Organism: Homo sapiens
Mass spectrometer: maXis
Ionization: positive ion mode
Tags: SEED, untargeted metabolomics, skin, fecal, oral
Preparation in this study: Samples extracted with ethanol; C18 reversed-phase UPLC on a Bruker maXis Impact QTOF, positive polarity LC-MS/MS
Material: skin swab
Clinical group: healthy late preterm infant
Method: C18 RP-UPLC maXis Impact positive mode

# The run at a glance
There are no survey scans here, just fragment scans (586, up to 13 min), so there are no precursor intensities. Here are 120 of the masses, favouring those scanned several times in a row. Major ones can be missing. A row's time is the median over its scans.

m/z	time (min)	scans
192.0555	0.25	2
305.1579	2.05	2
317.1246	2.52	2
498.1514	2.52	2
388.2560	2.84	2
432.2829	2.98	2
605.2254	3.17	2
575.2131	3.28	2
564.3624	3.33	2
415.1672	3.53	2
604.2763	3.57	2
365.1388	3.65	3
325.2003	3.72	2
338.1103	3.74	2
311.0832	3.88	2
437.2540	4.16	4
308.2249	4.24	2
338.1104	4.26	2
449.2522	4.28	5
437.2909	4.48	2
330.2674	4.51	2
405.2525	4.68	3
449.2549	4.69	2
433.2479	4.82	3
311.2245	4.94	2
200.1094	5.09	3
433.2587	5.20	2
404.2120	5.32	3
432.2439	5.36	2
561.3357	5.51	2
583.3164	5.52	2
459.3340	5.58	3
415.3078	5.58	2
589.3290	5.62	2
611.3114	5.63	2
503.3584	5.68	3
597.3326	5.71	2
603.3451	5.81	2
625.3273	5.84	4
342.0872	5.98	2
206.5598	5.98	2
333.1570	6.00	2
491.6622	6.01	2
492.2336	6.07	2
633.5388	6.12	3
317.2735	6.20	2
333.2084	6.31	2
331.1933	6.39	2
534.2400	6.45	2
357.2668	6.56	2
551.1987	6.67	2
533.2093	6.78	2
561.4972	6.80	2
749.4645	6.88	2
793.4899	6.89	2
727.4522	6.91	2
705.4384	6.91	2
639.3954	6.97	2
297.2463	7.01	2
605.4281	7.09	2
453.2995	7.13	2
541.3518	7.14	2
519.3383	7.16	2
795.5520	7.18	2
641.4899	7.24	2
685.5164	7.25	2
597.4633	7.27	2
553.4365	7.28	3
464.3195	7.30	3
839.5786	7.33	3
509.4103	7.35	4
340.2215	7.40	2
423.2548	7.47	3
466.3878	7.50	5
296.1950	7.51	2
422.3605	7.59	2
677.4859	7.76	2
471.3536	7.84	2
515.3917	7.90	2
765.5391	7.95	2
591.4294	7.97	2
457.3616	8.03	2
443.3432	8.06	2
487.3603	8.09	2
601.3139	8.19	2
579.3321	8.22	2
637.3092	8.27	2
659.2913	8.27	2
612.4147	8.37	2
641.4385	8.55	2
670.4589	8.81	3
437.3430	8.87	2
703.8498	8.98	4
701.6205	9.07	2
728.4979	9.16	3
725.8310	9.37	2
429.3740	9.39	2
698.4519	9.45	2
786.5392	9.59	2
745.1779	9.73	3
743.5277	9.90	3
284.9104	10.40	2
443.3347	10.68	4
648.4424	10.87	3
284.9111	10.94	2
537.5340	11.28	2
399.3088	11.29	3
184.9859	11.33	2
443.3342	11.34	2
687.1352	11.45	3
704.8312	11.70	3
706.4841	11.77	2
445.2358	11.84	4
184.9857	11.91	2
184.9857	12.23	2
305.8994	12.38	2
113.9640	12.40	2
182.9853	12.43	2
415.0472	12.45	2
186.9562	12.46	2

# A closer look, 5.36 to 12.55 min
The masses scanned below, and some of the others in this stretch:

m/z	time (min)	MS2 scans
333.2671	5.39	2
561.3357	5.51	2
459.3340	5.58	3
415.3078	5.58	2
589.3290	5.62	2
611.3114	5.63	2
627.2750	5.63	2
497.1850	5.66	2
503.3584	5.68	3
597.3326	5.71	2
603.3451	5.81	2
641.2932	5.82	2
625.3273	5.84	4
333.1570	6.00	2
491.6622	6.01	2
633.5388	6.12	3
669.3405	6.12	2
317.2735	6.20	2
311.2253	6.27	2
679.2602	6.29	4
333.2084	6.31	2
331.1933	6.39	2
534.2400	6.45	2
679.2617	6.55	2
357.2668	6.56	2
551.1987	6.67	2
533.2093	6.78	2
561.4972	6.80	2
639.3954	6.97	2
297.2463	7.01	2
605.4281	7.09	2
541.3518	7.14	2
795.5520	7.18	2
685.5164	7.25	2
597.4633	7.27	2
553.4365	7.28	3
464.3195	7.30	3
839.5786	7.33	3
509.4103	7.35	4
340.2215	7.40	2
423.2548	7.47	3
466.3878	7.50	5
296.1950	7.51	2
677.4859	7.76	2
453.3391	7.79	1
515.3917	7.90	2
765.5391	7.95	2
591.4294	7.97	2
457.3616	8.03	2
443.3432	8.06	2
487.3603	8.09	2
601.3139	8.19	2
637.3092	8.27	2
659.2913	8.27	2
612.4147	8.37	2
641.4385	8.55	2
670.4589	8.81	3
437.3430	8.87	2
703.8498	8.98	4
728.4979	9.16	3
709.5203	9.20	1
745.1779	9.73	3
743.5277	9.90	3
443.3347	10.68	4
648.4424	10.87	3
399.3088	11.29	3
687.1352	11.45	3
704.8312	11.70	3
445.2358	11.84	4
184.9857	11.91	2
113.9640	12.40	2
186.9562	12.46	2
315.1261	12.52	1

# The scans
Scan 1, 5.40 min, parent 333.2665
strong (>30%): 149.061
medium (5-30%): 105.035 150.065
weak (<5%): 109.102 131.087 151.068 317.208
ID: The ion is C18H37O5+. A better scan would help confirm this. Some main peaks are unassigned, so the spectrum may be mixed.

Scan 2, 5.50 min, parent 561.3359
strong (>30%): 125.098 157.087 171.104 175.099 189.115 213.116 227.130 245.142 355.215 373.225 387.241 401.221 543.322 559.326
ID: Ion formula probably C28H49O11+.
Fragment ions:
- 543.322 = C28H47O10+
- 401.221 = C20H33O8+
- 387.241 = C20H35O7+
- 373.225 = C19H33O7+
- 355.215 = C19H31O6+
- 227.130 = C12H19O4+
- 189.115 = C9H17O4+
- 157.087 = C8H13O3+
- 125.098 = C8H13O+

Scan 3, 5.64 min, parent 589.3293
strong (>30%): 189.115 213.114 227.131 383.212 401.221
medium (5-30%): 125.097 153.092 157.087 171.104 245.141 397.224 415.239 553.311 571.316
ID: Ion formula probably C29H49O12+. This ion alone may not settle the call. (p = 0.66).
Fragment ions:
- 571.316 = C29H47O11+
- 401.221 = C20H33O8+
- 397.224 = C21H33O7+
- 383.212 = C20H31O7+
- 245.141 = C12H21O5+
- 227.131 = C12H19O4+
- 213.114 = C11H17O4+
- 189.115 = C9H17O4+
- 171.104 = C9H15O3+
- 157.087 = C8H13O3+
- 153.092 = C9H13O2+
- 125.097 = C8H13O+

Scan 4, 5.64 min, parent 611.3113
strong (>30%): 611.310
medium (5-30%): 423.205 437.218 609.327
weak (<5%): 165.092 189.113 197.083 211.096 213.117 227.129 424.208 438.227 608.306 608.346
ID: Ion formula probably C29H48NaO12+.
Fragment ions:
- 611.310 = C29H48NaO12+ precursor
- 423.205 = C22H31O8+
- 197.083 = C10H13O4+
- 189.113 = C9H17O4+
- 165.092 = C10H13O2+

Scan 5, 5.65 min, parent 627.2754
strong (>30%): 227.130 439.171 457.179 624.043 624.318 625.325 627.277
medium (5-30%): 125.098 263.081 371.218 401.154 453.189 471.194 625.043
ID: Ion formula probably C29H48KO12+. This ion alone may not settle the call. Some main peaks are unassigned, so the spectrum may be mixed.

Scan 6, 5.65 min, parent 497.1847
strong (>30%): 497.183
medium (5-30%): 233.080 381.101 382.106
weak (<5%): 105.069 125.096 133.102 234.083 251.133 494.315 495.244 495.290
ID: Ion formula probably C25H30NaO9+. A better scan would help confirm this.

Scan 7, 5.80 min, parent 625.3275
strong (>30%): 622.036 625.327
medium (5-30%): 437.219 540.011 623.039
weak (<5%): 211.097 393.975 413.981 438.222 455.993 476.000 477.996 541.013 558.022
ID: Ion formula probably C30H50NaO12+. A better scan would help confirm this. Some main peaks are unassigned, so the spectrum may be mixed.

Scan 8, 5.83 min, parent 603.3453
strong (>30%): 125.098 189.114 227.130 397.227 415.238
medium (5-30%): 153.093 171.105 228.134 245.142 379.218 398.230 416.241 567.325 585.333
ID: Ion formula probably C30H51O12+.
Fragment ions:
- 585.333 = C30H49O11+
- 397.227 = C21H33O7+
- 227.130 = C12H19O4+
- 189.114 = C9H17O4+
- 153.093 = C9H13O2+
- 125.098 = C8H13O+

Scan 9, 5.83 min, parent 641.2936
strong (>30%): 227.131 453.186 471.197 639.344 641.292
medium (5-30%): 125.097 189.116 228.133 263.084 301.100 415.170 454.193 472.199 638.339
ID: Ion formula probably C30H50KO12+.
Fragment ions:
- 641.292 = C30H50KO12+ precursor
- 471.197 = C21H36KO9+
- 453.186 = C21H34KO8+
- 415.170 = C18H32KO8+
- 125.097 = C8H13O+

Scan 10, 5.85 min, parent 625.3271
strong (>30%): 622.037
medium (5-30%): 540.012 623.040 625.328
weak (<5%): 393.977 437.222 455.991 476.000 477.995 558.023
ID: Ion formula probably C30H50NaO12+. A better scan would help confirm this. Some main peaks are unassigned, so the spectrum may be mixed.

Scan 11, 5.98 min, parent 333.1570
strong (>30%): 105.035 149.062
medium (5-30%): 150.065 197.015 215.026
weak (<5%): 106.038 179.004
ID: Formula candidates: C14H26N2O5P+ 0.16. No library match.

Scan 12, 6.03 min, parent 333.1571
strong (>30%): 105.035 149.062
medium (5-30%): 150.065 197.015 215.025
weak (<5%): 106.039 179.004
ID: Ion formula probably C16H21N4O4+. This spectrum alone may not be enough to confirm it. (p = 0.57).
Possible structures for C16H20N4O4 [M+H]+ (probability):
- Glutaminyl-tryptophan, NC(=O)CCC(N)C(=O)NC(Cc1c[nH]c2ccccc12)C(=O)O: 33%
- other: 67%
Fragment ions:
- 149.062 = C9H9O2+
- 105.035 = C7H5O+

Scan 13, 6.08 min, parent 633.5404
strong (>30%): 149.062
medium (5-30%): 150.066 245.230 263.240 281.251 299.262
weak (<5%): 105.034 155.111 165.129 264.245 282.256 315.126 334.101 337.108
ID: Formula candidates: C35H73N2O7+ 0.10. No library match.

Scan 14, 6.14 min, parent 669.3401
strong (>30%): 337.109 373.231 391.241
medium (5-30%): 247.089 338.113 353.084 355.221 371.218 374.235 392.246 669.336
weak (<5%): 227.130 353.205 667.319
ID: Formula candidates: C34H54O11P+ 0.10. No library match.

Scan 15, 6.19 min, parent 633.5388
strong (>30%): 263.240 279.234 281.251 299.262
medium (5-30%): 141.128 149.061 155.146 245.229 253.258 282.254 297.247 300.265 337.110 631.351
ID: The ion is C36H73O8+. Some main peaks are unassigned, so the spectrum may be mixed.

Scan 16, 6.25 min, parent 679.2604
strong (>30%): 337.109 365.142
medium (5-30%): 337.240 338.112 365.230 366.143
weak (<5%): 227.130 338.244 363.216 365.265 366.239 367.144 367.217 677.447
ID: Ion formula probably C38H40NaO10+. This ion alone may not settle the call. (p = 0.58)

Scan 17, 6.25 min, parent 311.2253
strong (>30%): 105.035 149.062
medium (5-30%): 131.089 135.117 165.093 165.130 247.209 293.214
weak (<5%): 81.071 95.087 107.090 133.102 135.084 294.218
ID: The ion is C18H31O4+. A better scan would help confirm this. Some main peaks are unassigned, so the spectrum may be mixed.

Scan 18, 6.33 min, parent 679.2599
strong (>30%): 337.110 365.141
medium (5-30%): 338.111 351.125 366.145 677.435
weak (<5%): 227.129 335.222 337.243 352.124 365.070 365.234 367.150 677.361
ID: Ion formula probably C38H40NaO10+. This ion alone may not settle the call. (p = 0.66)

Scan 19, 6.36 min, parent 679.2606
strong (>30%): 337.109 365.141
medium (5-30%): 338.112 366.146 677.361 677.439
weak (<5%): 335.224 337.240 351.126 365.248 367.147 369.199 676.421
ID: C38H40NaO10+; most likely C19H20O5 as [2M+Na]+. No structure assigned. This ion alone may not settle the call. (p = 0.75)

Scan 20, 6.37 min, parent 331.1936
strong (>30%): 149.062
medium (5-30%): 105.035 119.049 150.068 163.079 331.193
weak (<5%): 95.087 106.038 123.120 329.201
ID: Formula candidates: C17H31O4S+ 0.24. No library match.

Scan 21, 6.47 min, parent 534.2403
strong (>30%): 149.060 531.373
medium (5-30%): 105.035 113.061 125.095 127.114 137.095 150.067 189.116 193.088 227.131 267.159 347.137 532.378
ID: C27H36NO10+; most likely C27H32O10 as [M+NH4]+. No structure assigned. (p = 0.80). Class: Benzene and substituted derivatives. A better scan would help confirm this.
Possible structures for C27H32O10 [M+NH4]+ (probability):
- O=C(CCCC(=O)OCCOCCOC(=O)c1ccccc1)OCCOCCOC(=O)c1ccccc1 (in silico): 12%
- other: 88%
Fragment ions:
- 347.137 = C15H23O9+
- 267.159 = C15H23O4+
- 193.088 = C11H13O3+
- 149.060 = C9H9O2+
- 137.095 = C9H13O+
- 127.114 = C8H15O+
- 125.095 = C8H13O+
- 113.061 = C6H9O2+
- 105.035 = C7H5O+

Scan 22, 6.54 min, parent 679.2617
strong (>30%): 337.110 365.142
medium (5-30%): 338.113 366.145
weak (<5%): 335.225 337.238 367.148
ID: Formula candidates: C33H43O15+ 0.38. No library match.

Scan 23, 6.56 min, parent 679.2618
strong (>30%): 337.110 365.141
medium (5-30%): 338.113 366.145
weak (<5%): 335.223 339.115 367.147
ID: Formula candidates: C33H43O15+ 0.46. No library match.

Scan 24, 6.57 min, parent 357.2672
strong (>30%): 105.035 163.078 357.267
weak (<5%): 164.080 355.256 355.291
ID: Formula candidates: C18H37N4OS+ 0.15. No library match.

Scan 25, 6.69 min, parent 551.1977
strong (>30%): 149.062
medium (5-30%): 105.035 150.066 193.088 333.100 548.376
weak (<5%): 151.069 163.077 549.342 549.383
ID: C30H31O10+; most likely C30H30O10 as [M+H]+. No structure assigned. (p = 0.86). Class: Benzene and substituted derivatives. A better scan would help confirm this.
Possible structures for C30H30O10 [M+H]+ (probability):
- O=C(OCCOCCOC(=O)c1ccccc1C(=O)OCCOCCOC(=O)c1ccccc1)c1ccccc1 (in silico): 18%
- other: 82%
Fragment ions:
- 333.100 = C17H17O7+
- 193.088 = C11H13O3+
- 149.062 = C9H9O2+
- 105.035 = C7H5O+

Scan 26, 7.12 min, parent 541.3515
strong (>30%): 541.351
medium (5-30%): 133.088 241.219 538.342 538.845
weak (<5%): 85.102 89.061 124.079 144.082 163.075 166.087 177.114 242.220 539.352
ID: Low-mass fragments fit 89.061 C4H9O2+, 85.102 C6H13+. Formula: undetermined. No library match.

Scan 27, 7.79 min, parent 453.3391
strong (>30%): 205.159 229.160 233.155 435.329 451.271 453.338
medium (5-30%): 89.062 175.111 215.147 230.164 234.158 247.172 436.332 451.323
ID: Losses from the precursor: H2O to 435.329. Low-mass fragments fit 89.062 C4H9O2+. Formula: undetermined. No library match.

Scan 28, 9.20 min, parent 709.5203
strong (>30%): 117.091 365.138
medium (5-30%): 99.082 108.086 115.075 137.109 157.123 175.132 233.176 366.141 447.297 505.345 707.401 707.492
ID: Low-mass fragments fit 137.109 C8H13N2+, 99.082 C6H11O+. Formula: undetermined. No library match.

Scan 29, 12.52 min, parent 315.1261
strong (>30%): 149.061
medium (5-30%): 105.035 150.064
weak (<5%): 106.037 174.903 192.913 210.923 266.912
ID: Likely Diethylene glycol dibenzoate, O=C(OCCOCCOC(=O)c1ccccc1)c1ccccc1 or a close isomer (C18H18O5, [M+H]+). (p = 0.89).
Possible structures for C18H18O5 [M+H]+ (probability):
- Diethylene glycol dibenzoate, O=C(OCCOCCOC(=O)c1ccccc1)c1ccccc1: 44%
- other: 56%
Fragment ions:
- 149.061 = C9H9O2+
- 105.035 = C7H5O+

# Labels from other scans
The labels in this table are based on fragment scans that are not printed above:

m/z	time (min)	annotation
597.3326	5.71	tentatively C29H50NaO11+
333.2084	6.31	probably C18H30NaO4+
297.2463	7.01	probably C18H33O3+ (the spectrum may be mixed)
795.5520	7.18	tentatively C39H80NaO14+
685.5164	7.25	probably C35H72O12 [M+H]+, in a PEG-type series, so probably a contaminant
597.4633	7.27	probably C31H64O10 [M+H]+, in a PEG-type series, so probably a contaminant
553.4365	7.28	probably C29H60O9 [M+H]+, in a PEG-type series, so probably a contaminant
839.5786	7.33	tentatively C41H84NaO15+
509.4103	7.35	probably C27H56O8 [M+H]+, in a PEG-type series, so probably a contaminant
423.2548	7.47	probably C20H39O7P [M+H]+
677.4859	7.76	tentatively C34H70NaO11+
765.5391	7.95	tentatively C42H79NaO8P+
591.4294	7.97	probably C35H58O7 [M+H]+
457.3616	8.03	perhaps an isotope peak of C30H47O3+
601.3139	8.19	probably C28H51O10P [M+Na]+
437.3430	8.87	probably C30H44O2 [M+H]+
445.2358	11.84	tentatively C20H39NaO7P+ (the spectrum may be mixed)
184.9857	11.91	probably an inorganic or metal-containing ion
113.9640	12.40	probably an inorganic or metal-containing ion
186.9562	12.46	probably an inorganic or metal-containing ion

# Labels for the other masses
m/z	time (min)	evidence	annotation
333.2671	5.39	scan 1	probably C18H37O5+ (the spectrum may be mixed)
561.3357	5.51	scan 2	tentatively C28H49O11+
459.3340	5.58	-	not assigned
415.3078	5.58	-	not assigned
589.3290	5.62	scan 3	tentatively C29H49O12+
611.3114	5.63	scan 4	tentatively C29H48NaO12+
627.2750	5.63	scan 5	tentatively C29H48KO12+ (the spectrum may be mixed)
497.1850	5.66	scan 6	tentatively C25H30NaO9+
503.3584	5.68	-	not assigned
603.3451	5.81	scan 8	tentatively C30H51O12+
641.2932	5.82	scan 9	tentatively C30H50KO12+
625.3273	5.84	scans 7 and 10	tentatively C30H50NaO12+ (the spectrum may be mixed)
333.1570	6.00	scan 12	tentatively C16H21N4O4+
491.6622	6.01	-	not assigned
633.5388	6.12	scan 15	probably C36H73O8+ (the spectrum may be mixed)
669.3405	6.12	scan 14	not assigned
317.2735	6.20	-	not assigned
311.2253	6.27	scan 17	probably C18H31O4+ (the spectrum may be mixed)
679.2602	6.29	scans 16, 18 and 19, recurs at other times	probably C19H20O5 [2M+Na]+ (perhaps background, or a peak's tail)
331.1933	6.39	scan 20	not assigned
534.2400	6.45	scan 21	probably C27H32O10 [M+NH4]+
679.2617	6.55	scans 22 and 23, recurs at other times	not assigned (perhaps background, or a peak's tail)
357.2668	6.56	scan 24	not assigned
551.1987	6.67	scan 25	probably C30H30O10 [M+H]+
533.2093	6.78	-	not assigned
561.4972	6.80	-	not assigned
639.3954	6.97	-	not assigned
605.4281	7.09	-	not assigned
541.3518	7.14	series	likely an ethoxylated polymer, in a series with steps of C2H4O
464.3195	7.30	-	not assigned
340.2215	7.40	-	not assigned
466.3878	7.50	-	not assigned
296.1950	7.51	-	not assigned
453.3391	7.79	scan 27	not assigned
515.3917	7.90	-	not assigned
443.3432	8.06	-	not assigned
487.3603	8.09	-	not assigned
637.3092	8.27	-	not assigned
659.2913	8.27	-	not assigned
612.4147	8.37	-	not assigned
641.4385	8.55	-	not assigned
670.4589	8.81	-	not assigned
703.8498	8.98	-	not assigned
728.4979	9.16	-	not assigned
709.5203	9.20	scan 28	not assigned
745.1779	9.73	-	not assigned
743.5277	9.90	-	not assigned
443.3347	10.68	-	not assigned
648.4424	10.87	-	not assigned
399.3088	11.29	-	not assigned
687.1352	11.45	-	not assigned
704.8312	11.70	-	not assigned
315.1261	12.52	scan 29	likely Diethylene glycol dibenzoate or an isomer, C18H18O5 [M+H]+, usually a lab contaminant